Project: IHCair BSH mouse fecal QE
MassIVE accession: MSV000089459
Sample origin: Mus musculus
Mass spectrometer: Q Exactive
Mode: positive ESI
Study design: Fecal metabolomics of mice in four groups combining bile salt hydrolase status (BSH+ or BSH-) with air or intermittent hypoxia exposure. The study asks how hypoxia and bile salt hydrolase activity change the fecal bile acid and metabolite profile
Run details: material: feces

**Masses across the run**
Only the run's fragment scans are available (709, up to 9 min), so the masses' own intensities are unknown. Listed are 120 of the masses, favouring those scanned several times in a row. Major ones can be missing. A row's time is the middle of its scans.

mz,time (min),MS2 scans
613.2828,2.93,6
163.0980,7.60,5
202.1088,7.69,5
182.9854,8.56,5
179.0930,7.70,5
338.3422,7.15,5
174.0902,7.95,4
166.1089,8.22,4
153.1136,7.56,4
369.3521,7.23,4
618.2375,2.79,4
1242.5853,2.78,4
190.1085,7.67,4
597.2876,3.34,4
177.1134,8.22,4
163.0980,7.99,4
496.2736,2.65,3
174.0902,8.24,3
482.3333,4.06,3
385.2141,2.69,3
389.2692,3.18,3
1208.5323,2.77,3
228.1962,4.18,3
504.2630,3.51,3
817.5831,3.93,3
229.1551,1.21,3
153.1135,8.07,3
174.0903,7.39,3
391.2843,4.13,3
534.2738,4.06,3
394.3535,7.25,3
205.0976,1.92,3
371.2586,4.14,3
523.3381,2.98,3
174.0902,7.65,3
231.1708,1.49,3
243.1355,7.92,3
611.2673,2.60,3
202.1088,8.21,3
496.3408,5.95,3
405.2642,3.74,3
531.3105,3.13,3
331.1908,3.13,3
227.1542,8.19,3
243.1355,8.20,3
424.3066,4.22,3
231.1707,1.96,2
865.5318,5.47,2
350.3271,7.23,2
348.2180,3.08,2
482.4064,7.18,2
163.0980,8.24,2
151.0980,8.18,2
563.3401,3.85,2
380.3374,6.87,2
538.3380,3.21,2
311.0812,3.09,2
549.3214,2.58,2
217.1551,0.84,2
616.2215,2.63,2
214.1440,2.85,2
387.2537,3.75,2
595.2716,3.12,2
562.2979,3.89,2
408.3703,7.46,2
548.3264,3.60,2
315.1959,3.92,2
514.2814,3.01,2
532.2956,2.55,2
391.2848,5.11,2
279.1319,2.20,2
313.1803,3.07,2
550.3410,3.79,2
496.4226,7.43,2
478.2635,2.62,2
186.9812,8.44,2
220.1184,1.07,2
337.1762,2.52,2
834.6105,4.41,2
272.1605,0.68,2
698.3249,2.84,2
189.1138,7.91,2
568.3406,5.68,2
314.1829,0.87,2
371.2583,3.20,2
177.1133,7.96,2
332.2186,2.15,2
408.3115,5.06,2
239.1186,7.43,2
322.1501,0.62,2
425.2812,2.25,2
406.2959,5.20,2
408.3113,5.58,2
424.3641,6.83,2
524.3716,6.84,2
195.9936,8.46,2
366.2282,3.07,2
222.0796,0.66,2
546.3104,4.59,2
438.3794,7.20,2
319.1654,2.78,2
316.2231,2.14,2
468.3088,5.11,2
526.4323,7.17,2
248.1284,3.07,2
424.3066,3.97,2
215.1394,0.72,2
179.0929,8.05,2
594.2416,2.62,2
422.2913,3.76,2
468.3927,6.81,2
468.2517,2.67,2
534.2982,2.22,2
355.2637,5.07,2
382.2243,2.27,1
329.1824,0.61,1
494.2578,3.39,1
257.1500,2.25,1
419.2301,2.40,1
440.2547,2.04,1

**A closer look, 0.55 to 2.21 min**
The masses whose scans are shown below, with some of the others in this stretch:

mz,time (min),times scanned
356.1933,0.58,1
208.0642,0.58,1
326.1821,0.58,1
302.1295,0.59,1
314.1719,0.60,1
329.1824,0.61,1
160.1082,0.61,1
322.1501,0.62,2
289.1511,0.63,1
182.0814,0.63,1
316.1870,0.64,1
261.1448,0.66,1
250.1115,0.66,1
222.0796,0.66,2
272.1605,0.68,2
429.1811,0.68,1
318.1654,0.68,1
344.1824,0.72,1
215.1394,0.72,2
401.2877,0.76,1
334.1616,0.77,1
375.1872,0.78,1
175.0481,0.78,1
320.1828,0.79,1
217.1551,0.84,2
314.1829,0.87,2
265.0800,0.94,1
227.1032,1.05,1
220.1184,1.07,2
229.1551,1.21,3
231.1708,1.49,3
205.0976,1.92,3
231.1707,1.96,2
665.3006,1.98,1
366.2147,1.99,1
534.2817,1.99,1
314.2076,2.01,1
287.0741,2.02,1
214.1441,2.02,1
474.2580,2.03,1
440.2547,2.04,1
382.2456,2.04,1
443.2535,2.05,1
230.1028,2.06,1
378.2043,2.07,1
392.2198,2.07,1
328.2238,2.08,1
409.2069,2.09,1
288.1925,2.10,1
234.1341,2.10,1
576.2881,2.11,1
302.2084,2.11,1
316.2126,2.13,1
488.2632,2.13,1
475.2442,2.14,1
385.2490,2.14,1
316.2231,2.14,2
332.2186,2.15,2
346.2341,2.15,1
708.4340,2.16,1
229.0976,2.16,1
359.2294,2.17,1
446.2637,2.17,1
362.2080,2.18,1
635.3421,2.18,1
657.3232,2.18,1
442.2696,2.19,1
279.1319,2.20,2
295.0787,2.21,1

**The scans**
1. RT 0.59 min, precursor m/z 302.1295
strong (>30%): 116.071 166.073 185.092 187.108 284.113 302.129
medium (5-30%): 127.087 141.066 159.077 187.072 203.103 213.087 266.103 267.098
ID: By mass alone: 166.073 C6H8N5O+, 159.077 C6H11N2O3+, 141.066 C6H9N2O2+, 127.087 C6H11N2O+. No confident formula. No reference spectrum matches.

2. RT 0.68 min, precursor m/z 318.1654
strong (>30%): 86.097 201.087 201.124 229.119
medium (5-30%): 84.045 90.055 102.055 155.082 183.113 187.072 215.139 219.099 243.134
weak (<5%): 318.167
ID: Precursor loses C2H5NO2 to 243.134. Peaks explained: 229.119 C10H17N2O4+, 201.124 C9H17N2O3+, 201.087 C8H13N2O4+, 86.097 C5H12N+. Tentatively Val-Glu-Ala, CC(NC(=O)C(CCC(=O)O)NC(=O)C(N)C(C)C)C(=O)O or a related isomer (C13H23N3O6, [M+H]+). Estimated probability 0.51. Class: Polypeptides.
Ranked candidates for C13H23N3O6 [M+H]+: Val-Glu-Ala, CC(NC(=O)C(CCC(=O)O)NC(=O)C(N)C(C)C)C(=O)O (45%); Val-Ala-Glu, CC(NC(=O)C(N)C(C)C)C(=O)NC(CCC(=O)O)C(=O)O (7%); not listed (48%)

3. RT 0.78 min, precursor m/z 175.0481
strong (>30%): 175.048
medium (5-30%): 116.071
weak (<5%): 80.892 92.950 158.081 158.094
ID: The ion is C7H8N2NaO2+. Another ion of the same compound would help confirm this.

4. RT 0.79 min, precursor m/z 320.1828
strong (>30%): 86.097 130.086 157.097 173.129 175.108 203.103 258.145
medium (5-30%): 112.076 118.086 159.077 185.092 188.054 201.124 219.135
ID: Fragments: 173.129 C8H17N2O2+, 130.086 C6H12NO2+. Tentatively Thr-Thr-Val, CC(C)C(NC(=O)C(NC(=O)C(N)C(C)O)C(C)O)C(=O)O or a related isomer (C13H25N3O6, [M+H]+). Estimated probability 0.54.

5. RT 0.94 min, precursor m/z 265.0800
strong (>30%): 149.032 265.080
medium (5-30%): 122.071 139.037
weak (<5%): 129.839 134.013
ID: Fragments: 149.032 C5H6N2NaO2+, 139.037 C5H8NaO3+. Likely Thymidine, Cc1cn(C2CC(O)C(CO)O2)c(=O)[nH]c1=O (C10H14N2O5, [M+Na]+). Estimated probability 0.77.
Ranked candidates for C10H14N2O5 [M+Na]+: Thymidine, Cc1cn(C2CC(O)C(CO)O2)c(=O)[nH]c1=O (77%); not listed (23%)

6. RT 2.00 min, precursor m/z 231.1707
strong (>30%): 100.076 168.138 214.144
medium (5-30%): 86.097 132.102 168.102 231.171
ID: Precursor loses NH3 to 214.144. Peaks explained: 214.144 C11H20NO3+, 168.138 C10H18NO+, 100.076 C5H10NO+. Tentatively 2-(5-aminopentanoylamino)-4-methylpentanoic acid, CC(C)CC(NC(=O)CCCCN)C(=O)O or a related isomer (C11H22N2O3, [M+H]+). Estimated probability 0.64.

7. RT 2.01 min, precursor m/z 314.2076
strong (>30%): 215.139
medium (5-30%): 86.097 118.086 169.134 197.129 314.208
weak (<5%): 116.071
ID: Peaks explained: 215.139 C10H19N2O3+, 197.129 C10H17N2O2+, 169.134 C9H17N2O+, 118.086 C5H12NO2+, 116.071 C5H10NO2+, 86.097 C5H12N+. Tentatively Val-Pro-Val, CC(C)C(N)C(=O)N1CCCC1C(=O)NC(C(=O)O)C(C)C or a related isomer (C15H27N3O4, [M+H]+). Estimated probability 0.70.

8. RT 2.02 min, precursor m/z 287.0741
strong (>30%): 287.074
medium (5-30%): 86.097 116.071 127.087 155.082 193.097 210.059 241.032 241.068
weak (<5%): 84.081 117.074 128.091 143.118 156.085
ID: Precursor loses CH2O2 to 241.068, C2H6O to 241.032. By mass alone: 155.082 C7H11N2O2+, 116.071 C5H10NO2+, 86.097 C5H12N+, 84.081 C5H10N+. Possible markers: 86.097 (leucine or isoleucine immonium), 84.081 (lysine or pipecolate immonium). No confident formula. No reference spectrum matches.

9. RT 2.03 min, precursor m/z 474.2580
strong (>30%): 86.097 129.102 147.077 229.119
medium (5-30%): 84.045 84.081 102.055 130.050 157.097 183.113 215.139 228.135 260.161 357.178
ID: Assigned ions: 229.119 C10H17N2O4+, 147.077 C5H11N2O3+, 129.102 C6H13N2O+, 86.097 C5H12N+. Best ion formula, uncertain: C20H36N5O8+. Estimated probability 0.51.

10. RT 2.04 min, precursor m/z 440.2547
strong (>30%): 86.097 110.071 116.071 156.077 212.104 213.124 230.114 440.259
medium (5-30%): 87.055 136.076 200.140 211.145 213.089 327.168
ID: By mass alone: 156.077 C6H10N3O2+, 116.071 C5H10NO2+, 110.071 C5H8N3+, 87.055 C3H7N2O+, 86.097 C5H12N+. Possible markers: 110.071 (histidine immonium), 86.097 (leucine or isoleucine immonium). No confident formula. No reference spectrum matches.

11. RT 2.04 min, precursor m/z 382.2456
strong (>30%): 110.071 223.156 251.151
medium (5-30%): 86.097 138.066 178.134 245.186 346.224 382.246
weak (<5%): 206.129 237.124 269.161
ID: Assigned ions: 251.151 C12H19N4O2+, 223.156 C11H19N4O+, 110.071 C5H8N3+. C18H32N5O4+; most likely C18H31N5O4 as [M+H]+. No structure assigned. Estimated probability 0.97.
Ranked candidates for C18H31N5O4 [M+H]+: CC(C)CC(N)C(=O)NC(Cc1cnc[nH]1)C(=O)NC(CC(C)C)C(=O)O (15%); CCC(C)C(NC(=O)C(Cc1cnc[nH]1)NC(=O)C(N)CC(C)C)C(=O)O (9%); CCC(C)C(N)C(=O)NC(Cc1cnc[nH]1)C(=O)NC(CC(C)C)C(=O)O (5%); CCC(C)C(N)C(=O)NC(Cc1cnc[nH]1)C(=O)NC(C(=O)O)C(C)CC (4%); not listed (67%)

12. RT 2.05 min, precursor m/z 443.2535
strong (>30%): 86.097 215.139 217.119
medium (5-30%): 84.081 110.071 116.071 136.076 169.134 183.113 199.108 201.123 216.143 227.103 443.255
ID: By mass alone: 169.134 C9H17N2O+, 116.071 C5H10NO2+, 110.071 C5H8N3+, 86.097 C5H12N+, 84.081 C5H10N+. Possible markers: 86.097 (leucine or isoleucine immonium). Candidate ion formulas, none certain: C25H35N2O5+, score 0.11. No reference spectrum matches.

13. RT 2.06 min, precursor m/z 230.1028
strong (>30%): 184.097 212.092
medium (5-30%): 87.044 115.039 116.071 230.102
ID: Precursor loses H2O to 212.092, CH2O2 to 184.097. Fragment formulas: 212.092 C10H14NO4+, 184.097 C9H14NO3+, 116.071 C5H10NO2+, 115.039 C5H7O3+, 87.044 C4H7O2+. Likely 1-(4-carboxybutanoyl)pyrrolidine-2-carboxylic acid, O=C(O)CCCC(=O)N1CCCC1C(=O)O (C10H15NO5, [M+H]+). Estimated probability 0.72.
Ranked candidates for C10H15NO5 [M+H]+: 1-(4-carboxybutanoyl)pyrrolidine-2-carboxylic acid, O=C(O)CCCC(=O)N1CCCC1C(=O)O (72%); 1-[(3R)-3-carboxybutanoyl]pyrrolidine-2-carboxylic acid, CC(CC(=O)N1CCCC1C(=O)O)C(=O)O (3%); not listed (25%)

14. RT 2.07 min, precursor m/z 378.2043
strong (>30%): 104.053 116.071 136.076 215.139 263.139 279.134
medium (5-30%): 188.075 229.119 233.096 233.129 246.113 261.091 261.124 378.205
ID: C19H28N3O5+; most likely C19H27N3O5 as [M+H]+. No structure assigned. A better scan would help confirm this. Estimated probability 0.73.
Ranked candidates for C19H27N3O5 [M+H]+: Val-Tyr-Pro, CC(C)C(N)C(=O)NC(Cc1ccc(O)cc1)C(=O)N1CCCC1C(=O)O (9%); NCCCCC(=O)NC(Cc1ccc(O)cc1)C(=O)N1CCCC1C(=O)O (in silico) (8%); Tyr-Val-Pro, CC(C)C(NC(=O)C(N)Cc1ccc(O)cc1)C(=O)N1CCCC1C(=O)O (5%); not listed (78%)

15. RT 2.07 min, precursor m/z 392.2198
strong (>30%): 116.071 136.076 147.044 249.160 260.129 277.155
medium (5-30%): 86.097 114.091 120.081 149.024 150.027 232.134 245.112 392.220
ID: Tentatively Leu-Tyr-Pro, CC(C)CC(N)C(=O)NC(Cc1ccc(O)cc1)C(=O)N1CCCC1C(=O)O or a related isomer (C20H29N3O5, [M+H]+). Estimated probability 0.51.
Ranked candidates for C20H29N3O5 [M+H]+: Leu-Tyr-Pro, CC(C)CC(N)C(=O)NC(Cc1ccc(O)cc1)C(=O)N1CCCC1C(=O)O (8%); Ile-Tyr-Pro, CCC(C)C(N)C(=O)NC(Cc1ccc(O)cc1)C(=O)N1CCCC1C(=O)O (5%); Tyr-Ile-Pro, CCC(C)C(NC(=O)C(N)Cc1ccc(O)cc1)C(=O)N1CCCC1C(=O)O (4%); Tyr-Leu-Pro, CC(C)CC(NC(=O)C(N)Cc1ccc(O)cc1)C(=O)N1CCCC1C(=O)O (4%); NCCCCCC(=O)NC(Cc1ccc(O)cc1)C(=O)N1CCCC1C(=O)O (in silico) (3%); not listed (76%)

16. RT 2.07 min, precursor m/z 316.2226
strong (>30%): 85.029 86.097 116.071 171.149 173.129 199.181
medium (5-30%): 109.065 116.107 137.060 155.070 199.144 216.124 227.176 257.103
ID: C15H30N3O4+; most likely C15H29N3O4 as [M+H]+. No structure assigned. A better scan would help confirm this. Estimated probability 0.80.
Ranked candidates for C15H29N3O4 [M+H]+: Leu-Ala-Leu, CC(C)CC(N)C(=O)NC(C)C(=O)NC(CC(C)C)C(=O)O (10%); not listed (90%)

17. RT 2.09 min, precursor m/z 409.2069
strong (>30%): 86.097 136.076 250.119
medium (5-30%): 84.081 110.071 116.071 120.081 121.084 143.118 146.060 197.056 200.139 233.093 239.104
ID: C19H29N4O6+; most likely C19H28N4O6 as [M+H]+. No structure assigned. Estimated probability 0.82. Class: Polypeptides. A better scan would help confirm this.

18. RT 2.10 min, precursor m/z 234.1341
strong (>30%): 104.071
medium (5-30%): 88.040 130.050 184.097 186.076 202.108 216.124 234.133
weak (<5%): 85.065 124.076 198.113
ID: Precursor loses H2O to 216.124, CH4O to 202.108. Assigned ions: 216.124 C10H18NO4+, 202.108 C9H16NO4+, 104.071 C4H10NO2+. Tentatively Methyl pantothenate, COC(=O)CCNC(=O)C(O)C(C)(C)CO (C10H19NO5, [M+H]+). Estimated probability 0.64.
Ranked candidates for C10H19NO5 [M+H]+: Methyl pantothenate, COC(=O)CCNC(=O)C(O)C(C)(C)CO (64%); not listed (36%)

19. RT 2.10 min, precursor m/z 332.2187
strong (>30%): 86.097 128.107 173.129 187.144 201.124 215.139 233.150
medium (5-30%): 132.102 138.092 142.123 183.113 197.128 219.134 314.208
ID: Precursor loses H2O to 314.208. C15H30N3O5+; most likely C15H29N3O5 as [M+H]+. No structure assigned. Estimated probability 1.00. Class: Polypeptides.
Ranked candidates for C15H29N3O5 [M+H]+: Val-Thr-Ile, CCC(C)C(NC(=O)C(NC(=O)C(N)C(C)C)C(C)O)C(=O)O (8%); Val-Thr-Leu, CC(C)CC(NC(=O)C(NC(=O)C(N)C(C)C)C(C)O)C(=O)O (6%); not listed (86%)

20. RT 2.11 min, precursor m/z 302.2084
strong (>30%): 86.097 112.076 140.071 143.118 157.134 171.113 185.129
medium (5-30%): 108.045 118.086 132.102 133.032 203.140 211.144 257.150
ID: Precursor loses C2H7N to 257.150. C14H28N3O4+; most likely C14H27N3O4 as [M+H]+. No structure assigned. A better scan would help confirm this. Estimated probability 0.74.
Ranked candidates for C14H27N3O4 [M+H]+: Ala-Val-Leu, CC(C)CC(NC(=O)C(NC(=O)C(C)N)C(C)C)C(=O)O (6%); Ala-Val-Ile, CCC(C)C(NC(=O)C(NC(=O)C(C)N)C(C)C)C(=O)O (4%); not listed (90%)

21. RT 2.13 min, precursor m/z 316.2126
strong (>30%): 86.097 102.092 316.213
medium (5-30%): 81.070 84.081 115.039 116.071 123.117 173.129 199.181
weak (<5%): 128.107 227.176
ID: C16H30NO5+; most likely C16H29NO5 as [M+H]+. No structure assigned. A better scan would help confirm this. Estimated probability 0.84.
Ranked candidates for C16H29NO5 [M+H]+: COC(=O)CCC(=O)OCCN1C(C)(C)CC(O)CC1(C)C (9%); CC1(C)CC(OC(=O)CCCC(=O)O)CC(C)(C)N1CCO (in silico) (3%); not listed (88%)

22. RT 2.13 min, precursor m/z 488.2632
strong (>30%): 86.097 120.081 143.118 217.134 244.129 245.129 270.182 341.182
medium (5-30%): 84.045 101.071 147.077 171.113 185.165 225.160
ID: By mass alone: 171.113 C8H15N2O2+, 147.077 C5H11N2O3+, 120.081 C8H10N+, 101.071 C4H9N2O+, 86.097 C5H12N+. Possible markers: 120.081 (phenylalanine immonium), 86.097 (leucine or isoleucine immonium). No confident formula. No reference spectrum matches.

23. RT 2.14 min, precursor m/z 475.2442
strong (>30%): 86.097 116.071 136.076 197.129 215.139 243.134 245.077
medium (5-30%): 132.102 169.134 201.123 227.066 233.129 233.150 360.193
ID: By mass alone: 169.134 C9H17N2O+, 136.076 C8H10NO+, 132.102 C6H14NO2+, 116.071 C5H10NO2+, 86.097 C5H12N+. Possible markers: 136.076 (tyrosine immonium), 86.097 (leucine or isoleucine immonium). Candidate ion formulas, none certain: C25H35N2O7+, score 0.59. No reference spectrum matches.

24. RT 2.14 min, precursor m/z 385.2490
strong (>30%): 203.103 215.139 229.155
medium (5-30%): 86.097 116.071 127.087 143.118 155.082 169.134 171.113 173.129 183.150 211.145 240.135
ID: By mass alone: 171.113 C8H15N2O2+, 155.082 C7H11N2O2+, 143.118 C7H15N2O+, 127.087 C6H11N2O+, 86.097 C5H12N+. Possible markers: 86.097 (leucine or isoleucine immonium). No confident formula. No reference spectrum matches.

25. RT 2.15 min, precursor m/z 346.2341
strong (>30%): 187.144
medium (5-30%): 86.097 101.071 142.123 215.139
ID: Tentatively Thr-Ile-Leu, CCC(C)C(NC(=O)C(N)C(C)O)C(=O)NC(CC(C)C)C(=O)O or a related isomer (C16H31N3O5, [M+H]+). Estimated probability 0.51.
Ranked candidates for C16H31N3O5 [M+H]+: Thr-Ile-Leu, CCC(C)C(NC(=O)C(N)C(C)O)C(=O)NC(CC(C)C)C(=O)O (9%); Thr-Ile-Ile, CCC(C)C(NC(=O)C(NC(=O)C(N)C(C)O)C(C)CC)C(=O)O (5%); Thr-Leu-Leu, CC(C)CC(NC(=O)C(CC(C)C)NC(=O)C(N)C(C)O)C(=O)O (5%); Thr-Leu-Ile, CCC(C)C(NC(=O)C(CC(C)C)NC(=O)C(N)C(C)O)C(=O)O (4%); not listed (77%)

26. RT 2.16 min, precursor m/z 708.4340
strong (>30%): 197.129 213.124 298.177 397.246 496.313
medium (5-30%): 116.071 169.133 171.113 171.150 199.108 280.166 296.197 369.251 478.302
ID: By mass alone: 171.150 C9H19N2O+, 171.113 C8H15N2O2+, 116.071 C5H10NO2+. No confident formula. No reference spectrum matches.

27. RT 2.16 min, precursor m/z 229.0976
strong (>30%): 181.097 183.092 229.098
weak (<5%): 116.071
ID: Precursor loses CH2O2 to 183.092. The ion is C13H13N2O2+.

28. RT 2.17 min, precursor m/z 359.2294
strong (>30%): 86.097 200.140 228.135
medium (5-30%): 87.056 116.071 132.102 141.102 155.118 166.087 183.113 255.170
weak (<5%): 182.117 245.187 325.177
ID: Fragments: 228.135 C10H18N3O3+, 200.140 C9H18N3O2+, 183.113 C9H15N2O2+, 86.097 C5H12N+. Tentatively Asn-Leu-Ile, CCC(C)C(NC(=O)C(CC(C)C)NC(=O)C(N)CC(N)=O)C(=O)O or a related isomer (C16H30N4O5, [M+H]+). Estimated probability 0.52.

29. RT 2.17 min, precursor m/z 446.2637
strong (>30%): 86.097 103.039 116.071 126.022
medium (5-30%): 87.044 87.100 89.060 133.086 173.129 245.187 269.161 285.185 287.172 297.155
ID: Best ion formula, uncertain: C19H36N5O7+. A better scan would help confirm this. Estimated probability 0.65.

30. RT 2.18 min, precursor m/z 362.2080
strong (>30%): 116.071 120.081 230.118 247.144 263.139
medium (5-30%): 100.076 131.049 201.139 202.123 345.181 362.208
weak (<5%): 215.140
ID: Assigned ions: 247.144 C14H19N2O2+, 120.081 C8H10N+. Tentatively Val-Phe-Pro, CC(C)C(N)C(=O)NC(Cc1ccccc1)C(=O)N1CCCC1C(=O)O or a related isomer (C19H27N3O4, [M+H]+). Estimated probability 0.52.

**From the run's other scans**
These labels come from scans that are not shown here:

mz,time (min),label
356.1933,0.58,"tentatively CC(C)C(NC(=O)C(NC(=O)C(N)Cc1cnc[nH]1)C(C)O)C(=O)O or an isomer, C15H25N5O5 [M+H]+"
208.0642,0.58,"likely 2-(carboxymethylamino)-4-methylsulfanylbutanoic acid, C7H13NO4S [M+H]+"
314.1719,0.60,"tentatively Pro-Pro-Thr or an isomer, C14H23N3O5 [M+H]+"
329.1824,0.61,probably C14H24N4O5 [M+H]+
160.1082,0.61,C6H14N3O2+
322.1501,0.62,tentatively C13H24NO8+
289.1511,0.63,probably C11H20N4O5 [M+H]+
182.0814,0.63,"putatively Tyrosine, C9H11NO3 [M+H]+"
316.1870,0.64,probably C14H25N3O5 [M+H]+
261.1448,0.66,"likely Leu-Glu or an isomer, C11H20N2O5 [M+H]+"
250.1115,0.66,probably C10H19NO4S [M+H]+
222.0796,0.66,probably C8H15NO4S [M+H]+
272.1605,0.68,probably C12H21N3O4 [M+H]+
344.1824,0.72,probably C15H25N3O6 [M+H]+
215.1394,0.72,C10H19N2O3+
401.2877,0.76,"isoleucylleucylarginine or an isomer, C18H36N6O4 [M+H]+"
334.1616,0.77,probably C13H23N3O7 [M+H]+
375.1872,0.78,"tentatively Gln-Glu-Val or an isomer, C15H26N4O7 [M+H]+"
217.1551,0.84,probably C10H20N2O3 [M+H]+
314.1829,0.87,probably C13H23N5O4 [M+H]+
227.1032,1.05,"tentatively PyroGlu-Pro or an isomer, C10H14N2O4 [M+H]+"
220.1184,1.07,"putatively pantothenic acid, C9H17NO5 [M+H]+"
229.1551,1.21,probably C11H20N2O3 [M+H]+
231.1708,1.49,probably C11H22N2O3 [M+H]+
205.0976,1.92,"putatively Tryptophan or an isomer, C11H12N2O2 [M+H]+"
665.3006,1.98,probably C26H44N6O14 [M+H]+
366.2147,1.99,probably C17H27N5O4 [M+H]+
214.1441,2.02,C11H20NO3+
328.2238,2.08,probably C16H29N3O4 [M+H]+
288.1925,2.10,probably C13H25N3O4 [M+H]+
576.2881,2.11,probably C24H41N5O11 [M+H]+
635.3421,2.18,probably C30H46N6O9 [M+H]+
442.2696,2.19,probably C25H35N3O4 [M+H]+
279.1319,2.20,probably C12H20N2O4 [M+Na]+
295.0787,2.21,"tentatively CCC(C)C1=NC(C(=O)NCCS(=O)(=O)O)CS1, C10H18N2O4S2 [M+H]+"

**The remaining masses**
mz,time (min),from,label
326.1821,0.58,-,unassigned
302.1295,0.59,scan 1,unassigned
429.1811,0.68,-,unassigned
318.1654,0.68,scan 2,"tentatively Val-Glu-Ala or an isomer, C13H23N3O6 [M+H]+"
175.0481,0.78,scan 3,probably C7H8N2NaO2+
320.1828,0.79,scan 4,"tentatively Thr-Thr-Val or an isomer, C13H25N3O6 [M+H]+"
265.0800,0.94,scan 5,"likely Thymidine, C10H14N2O5 [M+Na]+"
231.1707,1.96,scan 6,"tentatively 2-(5-aminopentanoylamino)-4-methylpentanoic acid or an isomer, C11H22N2O3 [M+H]+"
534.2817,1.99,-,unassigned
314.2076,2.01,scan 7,"tentatively Val-Pro-Val or an isomer, C15H27N3O4 [M+H]+"
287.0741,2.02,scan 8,unassigned
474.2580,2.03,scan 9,tentatively C20H36N5O8+
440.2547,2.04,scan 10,unassigned
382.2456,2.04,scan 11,probably C18H31N5O4 [M+H]+
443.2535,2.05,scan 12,unassigned
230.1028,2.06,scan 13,"likely 1-(4-carboxybutanoyl)pyrrolidine-2-carboxylic acid, C10H15NO5 [M+H]+"
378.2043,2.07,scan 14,probably C19H27N3O5 [M+H]+
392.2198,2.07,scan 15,"tentatively Leu-Tyr-Pro or an isomer, C20H29N3O5 [M+H]+"
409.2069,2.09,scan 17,probably C19H28N4O6 [M+H]+
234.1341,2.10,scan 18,"tentatively Methyl pantothenate, C10H19NO5 [M+H]+"
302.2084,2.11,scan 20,probably C14H27N3O4 [M+H]+
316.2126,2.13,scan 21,probably C16H29NO5 [M+H]+
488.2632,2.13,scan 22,unassigned
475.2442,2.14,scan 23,unassigned
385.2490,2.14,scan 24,unassigned
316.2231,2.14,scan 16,probably C15H29N3O4 [M+H]+
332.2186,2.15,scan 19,probably C15H29N3O5 [M+H]+
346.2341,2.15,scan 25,"tentatively Thr-Ile-Leu or an isomer, C16H31N3O5 [M+H]+"
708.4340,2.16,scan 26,unassigned
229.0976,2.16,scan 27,probably C13H13N2O2+
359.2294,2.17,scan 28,"tentatively Asn-Leu-Ile or an isomer, C16H30N4O5 [M+H]+"
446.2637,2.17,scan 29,tentatively C19H36N5O7+
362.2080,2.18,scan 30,"tentatively Val-Phe-Pro or an isomer, C19H27N3O4 [M+H]+"
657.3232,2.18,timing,probably [M+Na]+ of the molecule that gives 635.3421 (C30H46N6O9)

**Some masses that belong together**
- At 2.18 min, 2 masses probably come from one molecule, C30H46N6O9: 635.3421 [M+H]+ and 657.3232 [M+Na]+.